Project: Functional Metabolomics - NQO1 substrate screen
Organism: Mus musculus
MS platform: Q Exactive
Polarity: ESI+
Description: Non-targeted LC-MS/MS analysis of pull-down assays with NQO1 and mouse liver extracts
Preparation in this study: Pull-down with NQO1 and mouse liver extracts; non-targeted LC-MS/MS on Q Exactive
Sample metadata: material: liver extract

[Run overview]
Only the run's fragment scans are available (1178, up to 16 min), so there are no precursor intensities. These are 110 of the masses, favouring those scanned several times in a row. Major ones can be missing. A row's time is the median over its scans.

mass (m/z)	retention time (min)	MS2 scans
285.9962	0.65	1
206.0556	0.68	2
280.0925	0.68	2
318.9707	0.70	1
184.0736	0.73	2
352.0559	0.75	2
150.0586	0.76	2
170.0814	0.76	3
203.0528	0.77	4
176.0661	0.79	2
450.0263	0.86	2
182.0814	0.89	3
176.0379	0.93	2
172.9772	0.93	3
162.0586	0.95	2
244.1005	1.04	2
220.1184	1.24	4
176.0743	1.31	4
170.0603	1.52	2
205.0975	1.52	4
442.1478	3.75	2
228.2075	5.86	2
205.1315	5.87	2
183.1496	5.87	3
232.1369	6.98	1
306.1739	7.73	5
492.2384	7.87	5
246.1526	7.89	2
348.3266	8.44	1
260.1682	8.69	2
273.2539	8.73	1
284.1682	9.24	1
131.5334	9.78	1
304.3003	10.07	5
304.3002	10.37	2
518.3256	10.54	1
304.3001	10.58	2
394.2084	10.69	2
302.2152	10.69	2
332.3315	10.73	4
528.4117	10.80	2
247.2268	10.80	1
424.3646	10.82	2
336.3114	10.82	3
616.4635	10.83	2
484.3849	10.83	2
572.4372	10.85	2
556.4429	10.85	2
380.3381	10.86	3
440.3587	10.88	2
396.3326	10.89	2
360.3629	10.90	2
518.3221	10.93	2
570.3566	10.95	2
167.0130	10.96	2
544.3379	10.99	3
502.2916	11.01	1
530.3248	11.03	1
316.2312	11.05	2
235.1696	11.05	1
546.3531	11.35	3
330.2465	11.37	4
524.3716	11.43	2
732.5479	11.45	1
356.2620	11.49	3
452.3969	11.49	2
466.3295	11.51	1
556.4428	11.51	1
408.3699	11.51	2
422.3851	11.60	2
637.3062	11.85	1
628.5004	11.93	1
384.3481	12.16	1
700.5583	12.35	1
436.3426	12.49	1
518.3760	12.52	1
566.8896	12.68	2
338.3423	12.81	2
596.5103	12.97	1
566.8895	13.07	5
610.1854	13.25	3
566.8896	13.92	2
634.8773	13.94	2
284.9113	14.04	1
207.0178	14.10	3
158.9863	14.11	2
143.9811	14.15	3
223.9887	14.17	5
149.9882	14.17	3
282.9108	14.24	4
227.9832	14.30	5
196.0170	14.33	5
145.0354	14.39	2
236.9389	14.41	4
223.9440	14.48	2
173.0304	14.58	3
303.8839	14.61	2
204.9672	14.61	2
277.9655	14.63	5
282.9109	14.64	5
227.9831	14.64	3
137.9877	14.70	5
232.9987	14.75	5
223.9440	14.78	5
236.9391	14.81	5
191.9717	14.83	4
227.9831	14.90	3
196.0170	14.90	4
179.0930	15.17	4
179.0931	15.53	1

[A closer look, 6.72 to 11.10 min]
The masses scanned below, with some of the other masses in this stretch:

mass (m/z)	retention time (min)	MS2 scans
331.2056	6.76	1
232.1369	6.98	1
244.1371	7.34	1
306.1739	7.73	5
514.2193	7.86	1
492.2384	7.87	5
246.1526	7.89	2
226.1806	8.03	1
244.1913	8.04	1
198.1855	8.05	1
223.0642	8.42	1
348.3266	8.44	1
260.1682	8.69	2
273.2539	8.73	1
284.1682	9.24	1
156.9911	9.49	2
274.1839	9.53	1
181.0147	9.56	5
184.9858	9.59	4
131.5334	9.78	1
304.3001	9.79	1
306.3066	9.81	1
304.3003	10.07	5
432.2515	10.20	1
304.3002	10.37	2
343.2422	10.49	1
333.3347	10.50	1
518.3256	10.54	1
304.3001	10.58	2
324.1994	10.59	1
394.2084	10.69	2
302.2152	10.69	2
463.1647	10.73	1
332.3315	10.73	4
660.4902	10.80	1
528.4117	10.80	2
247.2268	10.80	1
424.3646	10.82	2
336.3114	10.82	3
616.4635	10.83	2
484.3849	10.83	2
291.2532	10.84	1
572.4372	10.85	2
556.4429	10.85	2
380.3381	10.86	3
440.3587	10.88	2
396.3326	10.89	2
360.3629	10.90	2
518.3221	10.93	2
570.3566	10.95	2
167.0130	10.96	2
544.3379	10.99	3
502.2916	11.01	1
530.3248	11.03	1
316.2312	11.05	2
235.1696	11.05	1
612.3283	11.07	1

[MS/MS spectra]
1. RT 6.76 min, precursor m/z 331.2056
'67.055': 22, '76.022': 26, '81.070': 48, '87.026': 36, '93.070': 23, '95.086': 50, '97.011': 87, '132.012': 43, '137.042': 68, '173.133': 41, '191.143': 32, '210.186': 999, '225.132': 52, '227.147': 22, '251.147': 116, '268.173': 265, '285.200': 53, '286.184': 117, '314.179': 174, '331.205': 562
Ion formula C16H31N2O3S+; adduct and structure open. (p = 0.96).
Peaks:
331.205 C16H31N2O3S+ precursor
314.179 C16H28NO3S+ (loss of NH3)
286.184 C15H28NO2S+ (loss of CH3NO)
285.200 C15H29N2OS+ (loss of CH2O2)
268.173 C15H26NOS+ (loss of CH5NO2)
251.147 C15H23OS+
225.132 C13H21OS+
210.186 C13H24NO+
173.133 C13H17+
137.042 C8H9S+
132.012 C4H6NO2S+
97.011 C5H5S+
95.086 C7H11+
81.070 C6H9+

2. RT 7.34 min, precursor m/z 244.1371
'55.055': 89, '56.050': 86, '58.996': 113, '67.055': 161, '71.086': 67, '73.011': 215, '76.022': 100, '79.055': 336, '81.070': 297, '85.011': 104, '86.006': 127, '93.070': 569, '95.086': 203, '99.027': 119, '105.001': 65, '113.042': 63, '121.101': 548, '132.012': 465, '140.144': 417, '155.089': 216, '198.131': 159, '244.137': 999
Ion formula C12H22NO2S+; adduct and structure open. (p = 0.98). Likely class: Carboxylic acids and derivatives.
Peaks:
244.137 C12H22NO2S+ precursor
198.131 C11H20NS+ (loss of CH2O2)
155.089 C9H15S+ (loss of C3H7NO2)
140.144 C9H18N+
132.012 C4H6NO2S+
121.101 C9H13+
113.042 C6H9S+
105.001 C3H5O2S+
99.027 C5H7S+
95.086 C7H11+
93.070 C7H9+
86.006 C3H4NS+
85.011 C4H5S+
81.070 C6H9+
79.055 C6H7+
76.022 C2H6NS+
73.011 C3H5S+
71.086 C5H11+
67.055 C5H7+
58.996 C2H3S+
56.050 C3H6N+
55.055 C4H7+

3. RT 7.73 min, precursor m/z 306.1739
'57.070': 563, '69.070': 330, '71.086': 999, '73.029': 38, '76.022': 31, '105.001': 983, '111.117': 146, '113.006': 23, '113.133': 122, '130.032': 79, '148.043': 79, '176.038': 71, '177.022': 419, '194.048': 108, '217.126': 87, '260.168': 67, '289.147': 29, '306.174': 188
Ion C14H28NO4S+, likely [M+H]+ of C14H27NO4S; structure open. (p = 1.00). Likely class: Carboxylic acids and derivatives.
Peaks:
306.174 C14H28NO4S+ precursor
260.168 C13H26NO2S+ (loss of CH2O2)
217.126 C11H21O2S+ (loss of C3H7NO2)
194.048 C6H12NO4S+
177.022 C6H9O4S+
176.038 C6H10NO3S+
148.043 C5H10NO2S+
130.032 C5H8NOS+
113.133 C8H17+
111.117 C8H15+
105.001 C3H5O2S+
71.086 C5H11+
69.070 C5H9+
57.070 C4H9+
Ranked candidates for C14H27NO4S [M+H]+:
CCCCC(CC)COC(=O)CCSCC(N)C(=O)O (in silico) (18%)
CC(C)CCCCCOC(=O)CCSCC(N)C(=O)O (in silico) (3%)
CCCCCCCCOC(=O)CCSCC(N)C(=O)O (in silico) (3%)
none of these (76%)

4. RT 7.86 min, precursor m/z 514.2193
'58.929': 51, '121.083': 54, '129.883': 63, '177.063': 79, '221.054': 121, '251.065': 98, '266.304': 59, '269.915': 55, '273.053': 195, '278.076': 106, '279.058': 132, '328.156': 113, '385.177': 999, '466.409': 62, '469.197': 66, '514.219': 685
Ion C21H37N3NaO8S+, likely [M+Na]+ of C21H37N3O8S; structure open. (p = 0.97).
Peaks:
514.219 C21H37N3NaO8S+ precursor
385.177 C16H30N2NaO5S+
328.156 C14H27NNaO4S+
221.054 C8H10N2NaO4+
177.063 C7H10N2NaO2+

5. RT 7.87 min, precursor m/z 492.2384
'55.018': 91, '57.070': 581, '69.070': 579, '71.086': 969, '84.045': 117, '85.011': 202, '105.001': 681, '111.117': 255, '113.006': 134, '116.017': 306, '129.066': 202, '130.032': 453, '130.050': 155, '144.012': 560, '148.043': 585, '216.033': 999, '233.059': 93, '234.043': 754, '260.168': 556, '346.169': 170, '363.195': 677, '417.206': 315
Elutes with scan 4, and the two masses fit one molecule, C21H37N3O8S, as [M+Na]+ there and [M+H]+ here. So this ion is probably C21H38N3O8S+.
Peaks:
417.206 C19H33N2O6S+ (loss of C2H5NO2)
363.195 C16H31N2O5S+
346.169 C16H28NO5S+
260.168 C13H26NO2S+
234.043 C8H12NO5S+
216.033 C8H10NO4S+
148.043 C5H10NO2S+
144.012 C5H6NO2S+
130.050 C5H8NO3+
130.032 C5H8NOS+
129.066 C5H9N2O2+
116.017 C4H6NOS+
113.006 C5H5OS+
111.117 C8H15+
105.001 C3H5O2S+
85.011 C4H5S+
84.045 C4H6NO+
71.086 C5H11+
69.070 C5H9+
57.070 C4H9+
55.018 C3H3O+
Ranked candidates for C21H37N3O8S [M+H]+:
CCCCC(CC)COC(=O)CCSCC(NC(=O)CCC(N)C(=O)O)C(=O)NCC(=O)O (in silico) (13%)
CCCCCCCCOC(=O)CCSCC(NC(=O)CCC(N)C(=O)O)C(=O)NCC(=O)O (in silico) (4%)
none of these (83%)

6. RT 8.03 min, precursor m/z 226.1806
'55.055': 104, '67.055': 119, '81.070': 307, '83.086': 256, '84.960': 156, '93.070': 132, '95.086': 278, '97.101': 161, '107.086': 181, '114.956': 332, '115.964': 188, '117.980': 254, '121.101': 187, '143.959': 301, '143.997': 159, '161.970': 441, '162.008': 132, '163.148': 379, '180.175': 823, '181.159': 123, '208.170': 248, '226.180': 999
Ion formula C13H24NO2+; adduct and structure open. (p = 1.00).
Peaks:
226.180 C13H24NO2+ precursor
208.170 C13H22NO+ (loss of H2O)
181.159 C12H21O+ (loss of CH3NO)
180.175 C12H22N+ (loss of CH2O2)
163.148 C12H19+ (loss of CH5NO2)
121.101 C9H13+
107.086 C8H11+
97.101 C7H13+
95.086 C7H11+
93.070 C7H9+
83.086 C6H11+
81.070 C6H9+
67.055 C5H7+
55.055 C4H7+
Ranked candidates:
13-amino-13-oxotridecanoic acid, NC(=O)CCCCCCCCCCCC(=O)O as [M+H-H2O]+ (in silico) (9%)
azacyclotetradecane-2,14-dione, O=C1CCCCCCCCCCCC(=O)N1 as [M+H]+ (5%)
none of these (86%)

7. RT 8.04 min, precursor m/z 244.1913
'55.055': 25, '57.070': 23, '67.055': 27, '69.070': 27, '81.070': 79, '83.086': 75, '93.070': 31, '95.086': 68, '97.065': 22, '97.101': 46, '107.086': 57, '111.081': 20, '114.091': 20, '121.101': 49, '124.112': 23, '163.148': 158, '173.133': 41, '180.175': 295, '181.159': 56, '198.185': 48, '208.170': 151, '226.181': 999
Ion C13H26NO3+, likely [M+H]+ of C13H25NO3; structure open. (p = 0.99). Likely class: Fatty Acyls.
Peaks:
226.181 C13H24NO2+ (loss of H2O)
208.170 C13H22NO+ (loss of 2 H2O)
198.185 C12H24NO+ (loss of CH2O2)
181.159 C12H21O+ (loss of CH5NO2)
180.175 C12H22N+ (loss of CH2O2 + H2O)
173.133 C13H17+
163.148 C12H19+
121.101 C9H13+
107.086 C8H11+
97.101 C7H13+
95.086 C7H11+
83.086 C6H11+
81.070 C6H9+
Ranked candidates for C13H25NO3 [M+H]+:
13-amino-13-oxotridecanoic acid, NC(=O)CCCCCCCCCCCC(=O)O (in silico) (21%)
none of these (79%)

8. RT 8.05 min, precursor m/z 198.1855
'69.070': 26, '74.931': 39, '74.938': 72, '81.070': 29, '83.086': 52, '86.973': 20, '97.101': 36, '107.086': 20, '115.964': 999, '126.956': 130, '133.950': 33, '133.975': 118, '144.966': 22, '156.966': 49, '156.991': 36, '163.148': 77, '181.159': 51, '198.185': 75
Ion formula probably C12H24NO+. Much of the strong signal is not assigned to this ion.

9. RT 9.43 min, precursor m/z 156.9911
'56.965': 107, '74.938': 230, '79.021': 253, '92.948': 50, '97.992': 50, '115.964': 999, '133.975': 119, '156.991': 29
Reads as inorganic or metal-containing ion. (p = 0.80)

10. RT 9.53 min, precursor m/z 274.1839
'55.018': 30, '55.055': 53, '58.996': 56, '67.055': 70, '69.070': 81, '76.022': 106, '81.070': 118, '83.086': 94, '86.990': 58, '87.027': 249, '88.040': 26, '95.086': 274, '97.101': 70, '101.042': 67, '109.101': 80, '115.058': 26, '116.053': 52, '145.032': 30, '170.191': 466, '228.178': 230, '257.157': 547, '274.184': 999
[M+H]+ of C14H27NO2S; a weak lead is 2-decyl-1,3-thiazolidine-4-carboxylic acid, CCCCCCCCCCC1NC(C(=O)O)CS1 or something close to it. (p = 0.60).
Peaks:
274.184 C14H28NO2S+ precursor
257.157 C14H25O2S+ (loss of NH3)
228.178 C13H26NS+ (loss of CH2O2)
170.191 C11H24N+
145.032 C6H9O2S+
116.053 C5H10NS+
115.058 C6H11S+
109.101 C8H13+
101.042 C5H9S+
97.101 C7H13+
95.086 C7H11+
88.040 C3H6NO2+
87.027 C4H7S+
86.990 C3H3OS+
83.086 C6H11+
81.070 C6H9+
76.022 C2H6NS+
69.070 C5H9+
67.055 C5H7+
58.996 C2H3S+
55.055 C4H7+
55.018 C3H3O+

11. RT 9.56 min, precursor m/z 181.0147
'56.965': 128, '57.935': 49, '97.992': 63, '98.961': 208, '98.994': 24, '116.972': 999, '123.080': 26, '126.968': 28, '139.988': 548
Reads as inorganic or metal-containing ion. (p = 0.80)

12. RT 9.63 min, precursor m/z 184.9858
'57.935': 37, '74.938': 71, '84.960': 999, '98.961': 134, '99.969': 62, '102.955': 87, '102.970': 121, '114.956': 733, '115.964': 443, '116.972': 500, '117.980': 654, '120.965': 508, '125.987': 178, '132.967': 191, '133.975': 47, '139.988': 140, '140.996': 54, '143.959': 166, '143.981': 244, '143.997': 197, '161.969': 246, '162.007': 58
Reads as inorganic or metal-containing ion. (p = 0.80)

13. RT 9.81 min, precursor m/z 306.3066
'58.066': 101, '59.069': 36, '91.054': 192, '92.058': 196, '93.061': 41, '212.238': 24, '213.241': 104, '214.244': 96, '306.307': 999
No confident formula. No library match.

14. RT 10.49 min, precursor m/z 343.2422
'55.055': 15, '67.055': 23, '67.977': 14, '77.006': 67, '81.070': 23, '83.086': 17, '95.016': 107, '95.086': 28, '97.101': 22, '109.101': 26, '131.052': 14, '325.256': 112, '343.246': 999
No confident formula. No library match.

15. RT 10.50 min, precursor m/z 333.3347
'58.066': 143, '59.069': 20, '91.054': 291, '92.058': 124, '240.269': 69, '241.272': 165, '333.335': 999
Likely Benzyl-dimethyl-tetradecylammonium, CCCCCCCCCCCCCC[N+](C)(C)Cc1ccccc1 or a close isomer (C23H42N, [M]+). What was isolated is the M+1 isotope of that ion. (p = 0.89)

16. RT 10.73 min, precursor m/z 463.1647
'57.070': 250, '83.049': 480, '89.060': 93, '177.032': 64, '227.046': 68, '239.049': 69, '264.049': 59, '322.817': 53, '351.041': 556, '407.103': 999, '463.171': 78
Ion C20H33O8P2+, likely [M+H]+ of C20H32O8P2; structure open. (p = 0.74).
Peaks:
463.171 C20H33O8P2+ precursor
407.103 C16H25O8P2+ (loss of C4H8)
351.041 C12H17O8P2+
177.032 C6H10O4P+
89.060 C4H9O2+
83.049 C5H7O+
57.070 C4H9+
Ranked candidates for C20H32O8P2 [M+H]+:
COP1(=O)OCC2(CO1)COP(=O)(Oc1ccc(C(C)(C)C)cc1C(C)(C)C)OC2 (in silico) (16%)
none of these (84%)

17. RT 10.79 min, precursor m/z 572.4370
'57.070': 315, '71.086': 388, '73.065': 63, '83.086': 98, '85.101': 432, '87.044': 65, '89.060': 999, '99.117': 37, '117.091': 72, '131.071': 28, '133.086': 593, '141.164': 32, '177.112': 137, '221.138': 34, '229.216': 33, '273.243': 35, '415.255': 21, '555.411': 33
[M+NH4]+ of C28H58O10; a weak lead is CCCCCCCCCCOCCOCCOCCOCCOCCOCCOCCOCCOCCO or something close to it. (p = 0.54). Likely class: Organooxygen compounds.
Peaks:
177.112 C8H17O4+
133.086 C6H13O3+
117.091 C6H13O2+
89.060 C4H9O2+
87.044 C4H7O2+
85.101 C6H13+
83.086 C6H11+
73.065 C4H9O+
71.086 C5H11+
57.070 C4H9+

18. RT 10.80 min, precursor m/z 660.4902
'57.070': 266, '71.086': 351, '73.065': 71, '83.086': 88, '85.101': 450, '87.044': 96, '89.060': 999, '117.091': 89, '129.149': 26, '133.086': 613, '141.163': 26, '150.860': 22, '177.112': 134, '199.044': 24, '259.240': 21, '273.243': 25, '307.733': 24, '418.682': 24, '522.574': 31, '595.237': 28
[M+NH4]+ of C32H66O12; a weak lead is CCCCCCCCCCOCCOCCOCCOCCOCCOCCOCCOCCOCCOCCOCCO or something close to it. (p = 0.61). Likely class: Organooxygen compounds.
Peaks:
177.112 C8H17O4+
133.086 C6H13O3+
117.091 C6H13O2+
89.060 C4H9O2+
87.044 C4H7O2+
85.101 C6H13+
83.086 C6H11+
73.065 C4H9O+
71.086 C5H11+
57.070 C4H9+

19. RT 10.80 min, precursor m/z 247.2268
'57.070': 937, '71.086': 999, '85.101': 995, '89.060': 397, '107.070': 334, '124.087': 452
[M+H]+ of C14H30O3; a weak lead is 2-(2-decoxyethoxy)ethanol, CCCCCCCCCCOCCOCCO or something close to it. (p = 0.56). Likely class: Organooxygen compounds.
Peaks:
107.070 C4H11O3+
85.101 C6H13+
71.086 C5H11+
57.070 C4H9+

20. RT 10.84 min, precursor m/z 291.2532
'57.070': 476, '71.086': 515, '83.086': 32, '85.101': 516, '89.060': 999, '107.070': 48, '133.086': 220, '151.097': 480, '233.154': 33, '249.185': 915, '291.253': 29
[M+H]+ of C16H34O4; a weak lead is 2-[2-(2-decoxyethoxy)ethoxy]ethanol, CCCCCCCCCCOCCOCCOCCO or something close to it. (p = 0.64). Likely class: Organooxygen compounds.
Peaks:
291.253 C16H35O4+ precursor
151.097 C6H15O4+
107.070 C4H11O3+
85.101 C6H13+
71.086 C5H11+
57.070 C4H9+

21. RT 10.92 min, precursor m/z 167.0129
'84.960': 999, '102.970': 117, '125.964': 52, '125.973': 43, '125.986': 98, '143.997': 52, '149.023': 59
Reads as inorganic or metal-containing ion. (p = 0.80)

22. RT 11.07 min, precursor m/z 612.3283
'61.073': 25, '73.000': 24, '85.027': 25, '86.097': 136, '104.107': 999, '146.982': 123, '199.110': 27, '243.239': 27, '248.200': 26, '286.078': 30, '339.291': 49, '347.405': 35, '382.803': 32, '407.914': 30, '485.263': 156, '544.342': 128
Ranked ion formulas (unconfirmed): C29H52NNaO9P+ 0.31. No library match.

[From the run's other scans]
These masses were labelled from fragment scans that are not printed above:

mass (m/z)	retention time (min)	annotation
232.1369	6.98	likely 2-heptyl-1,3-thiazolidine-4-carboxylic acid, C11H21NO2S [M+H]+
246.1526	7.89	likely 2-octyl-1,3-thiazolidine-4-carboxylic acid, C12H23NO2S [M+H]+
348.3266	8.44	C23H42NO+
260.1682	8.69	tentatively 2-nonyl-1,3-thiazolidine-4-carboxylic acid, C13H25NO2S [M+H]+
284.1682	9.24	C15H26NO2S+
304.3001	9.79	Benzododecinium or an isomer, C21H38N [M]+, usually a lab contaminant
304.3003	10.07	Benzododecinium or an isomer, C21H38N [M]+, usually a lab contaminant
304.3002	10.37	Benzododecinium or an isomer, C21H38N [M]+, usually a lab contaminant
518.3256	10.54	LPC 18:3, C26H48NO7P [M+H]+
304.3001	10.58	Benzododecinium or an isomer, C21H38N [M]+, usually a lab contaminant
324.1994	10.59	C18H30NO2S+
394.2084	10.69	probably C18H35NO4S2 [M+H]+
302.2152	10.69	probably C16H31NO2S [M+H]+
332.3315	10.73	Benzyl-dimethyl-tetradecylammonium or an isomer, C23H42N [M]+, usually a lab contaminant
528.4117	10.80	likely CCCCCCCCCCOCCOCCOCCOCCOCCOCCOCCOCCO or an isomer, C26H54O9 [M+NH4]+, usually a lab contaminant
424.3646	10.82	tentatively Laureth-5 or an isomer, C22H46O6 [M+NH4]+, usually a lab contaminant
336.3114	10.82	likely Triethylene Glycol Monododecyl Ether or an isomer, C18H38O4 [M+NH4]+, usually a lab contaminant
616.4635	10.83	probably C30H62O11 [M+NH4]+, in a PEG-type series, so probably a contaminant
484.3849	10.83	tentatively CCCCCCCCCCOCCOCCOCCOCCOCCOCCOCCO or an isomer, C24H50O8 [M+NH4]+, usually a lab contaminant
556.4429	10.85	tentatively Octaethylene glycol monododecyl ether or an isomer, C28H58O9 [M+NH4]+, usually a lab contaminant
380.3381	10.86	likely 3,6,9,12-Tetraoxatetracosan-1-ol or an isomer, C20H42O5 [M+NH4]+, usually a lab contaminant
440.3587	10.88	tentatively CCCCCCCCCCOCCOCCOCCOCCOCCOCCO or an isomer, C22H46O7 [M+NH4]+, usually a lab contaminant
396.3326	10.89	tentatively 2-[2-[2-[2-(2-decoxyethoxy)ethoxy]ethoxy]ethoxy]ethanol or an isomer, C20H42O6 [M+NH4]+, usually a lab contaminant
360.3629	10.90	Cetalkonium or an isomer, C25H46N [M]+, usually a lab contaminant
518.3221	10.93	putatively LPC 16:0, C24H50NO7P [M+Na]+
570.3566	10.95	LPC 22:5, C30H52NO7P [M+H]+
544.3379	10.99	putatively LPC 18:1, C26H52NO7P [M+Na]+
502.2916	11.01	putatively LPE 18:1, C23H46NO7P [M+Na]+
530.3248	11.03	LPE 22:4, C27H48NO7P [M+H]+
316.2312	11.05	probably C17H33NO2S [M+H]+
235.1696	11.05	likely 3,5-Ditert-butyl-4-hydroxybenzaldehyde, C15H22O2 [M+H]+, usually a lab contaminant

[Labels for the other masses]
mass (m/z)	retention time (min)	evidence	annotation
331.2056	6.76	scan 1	C16H31N2O3S+
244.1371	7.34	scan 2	C12H22NO2S+
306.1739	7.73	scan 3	probably C14H27NO4S [M+H]+
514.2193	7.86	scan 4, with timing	probably [M+Na]+ of the molecule that gives 492.2384 (C21H37N3O8S)
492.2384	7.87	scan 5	probably C21H37N3O8S [M+H]+
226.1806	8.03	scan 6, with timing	probably [M+H-H2O]+ of the molecule that gives 244.1913 (C13H25NO3)
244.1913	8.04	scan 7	probably C13H25NO3 [M+H]+
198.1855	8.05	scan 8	tentatively C12H24NO+ (the spectrum may be mixed)
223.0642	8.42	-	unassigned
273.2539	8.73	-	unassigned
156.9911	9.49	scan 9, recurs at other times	probably an inorganic or metal-containing ion (perhaps background, or a peak's tail)
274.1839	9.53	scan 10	tentatively 2-decyl-1,3-thiazolidine-4-carboxylic acid or an isomer, C14H27NO2S [M+H]+
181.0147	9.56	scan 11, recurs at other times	probably an inorganic or metal-containing ion (perhaps background, or a peak's tail)
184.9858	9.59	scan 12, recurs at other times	probably an inorganic or metal-containing ion (perhaps background, or a peak's tail)
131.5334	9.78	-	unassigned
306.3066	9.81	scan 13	unassigned
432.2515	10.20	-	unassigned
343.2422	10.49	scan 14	unassigned
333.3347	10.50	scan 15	perhaps an isotope peak of C23H42N+
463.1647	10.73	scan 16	probably C20H32O8P2 [M+H]+
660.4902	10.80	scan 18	tentatively CCCCCCCCCCOCCOCCOCCOCCOCCOCCOCCOCCOCCOCCOCCO or an isomer, C32H66O12 [M+NH4]+, usually a lab contaminant
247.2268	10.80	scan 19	tentatively 2-(2-decoxyethoxy)ethanol or an isomer, C14H30O3 [M+H]+, usually a lab contaminant
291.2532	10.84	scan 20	tentatively 2-[2-(2-decoxyethoxy)ethoxy]ethanol or an isomer, C16H34O4 [M+H]+, usually a lab contaminant
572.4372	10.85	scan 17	tentatively CCCCCCCCCCOCCOCCOCCOCCOCCOCCOCCOCCOCCO or an isomer, C28H58O10 [M+NH4]+, usually a lab contaminant
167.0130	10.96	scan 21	probably an inorganic or metal-containing ion
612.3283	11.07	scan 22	unassigned

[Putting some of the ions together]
- At 7.87 min, 2 masses probably come from one molecule, C21H37N3O8S: 492.2384 [M+H]+ and 514.2193 [M+Na]+.
- At 8.04 min, 2 masses probably come from one molecule, C13H25NO3: 244.1913 [M+H]+ and 226.1806 [M+H-H2O]+.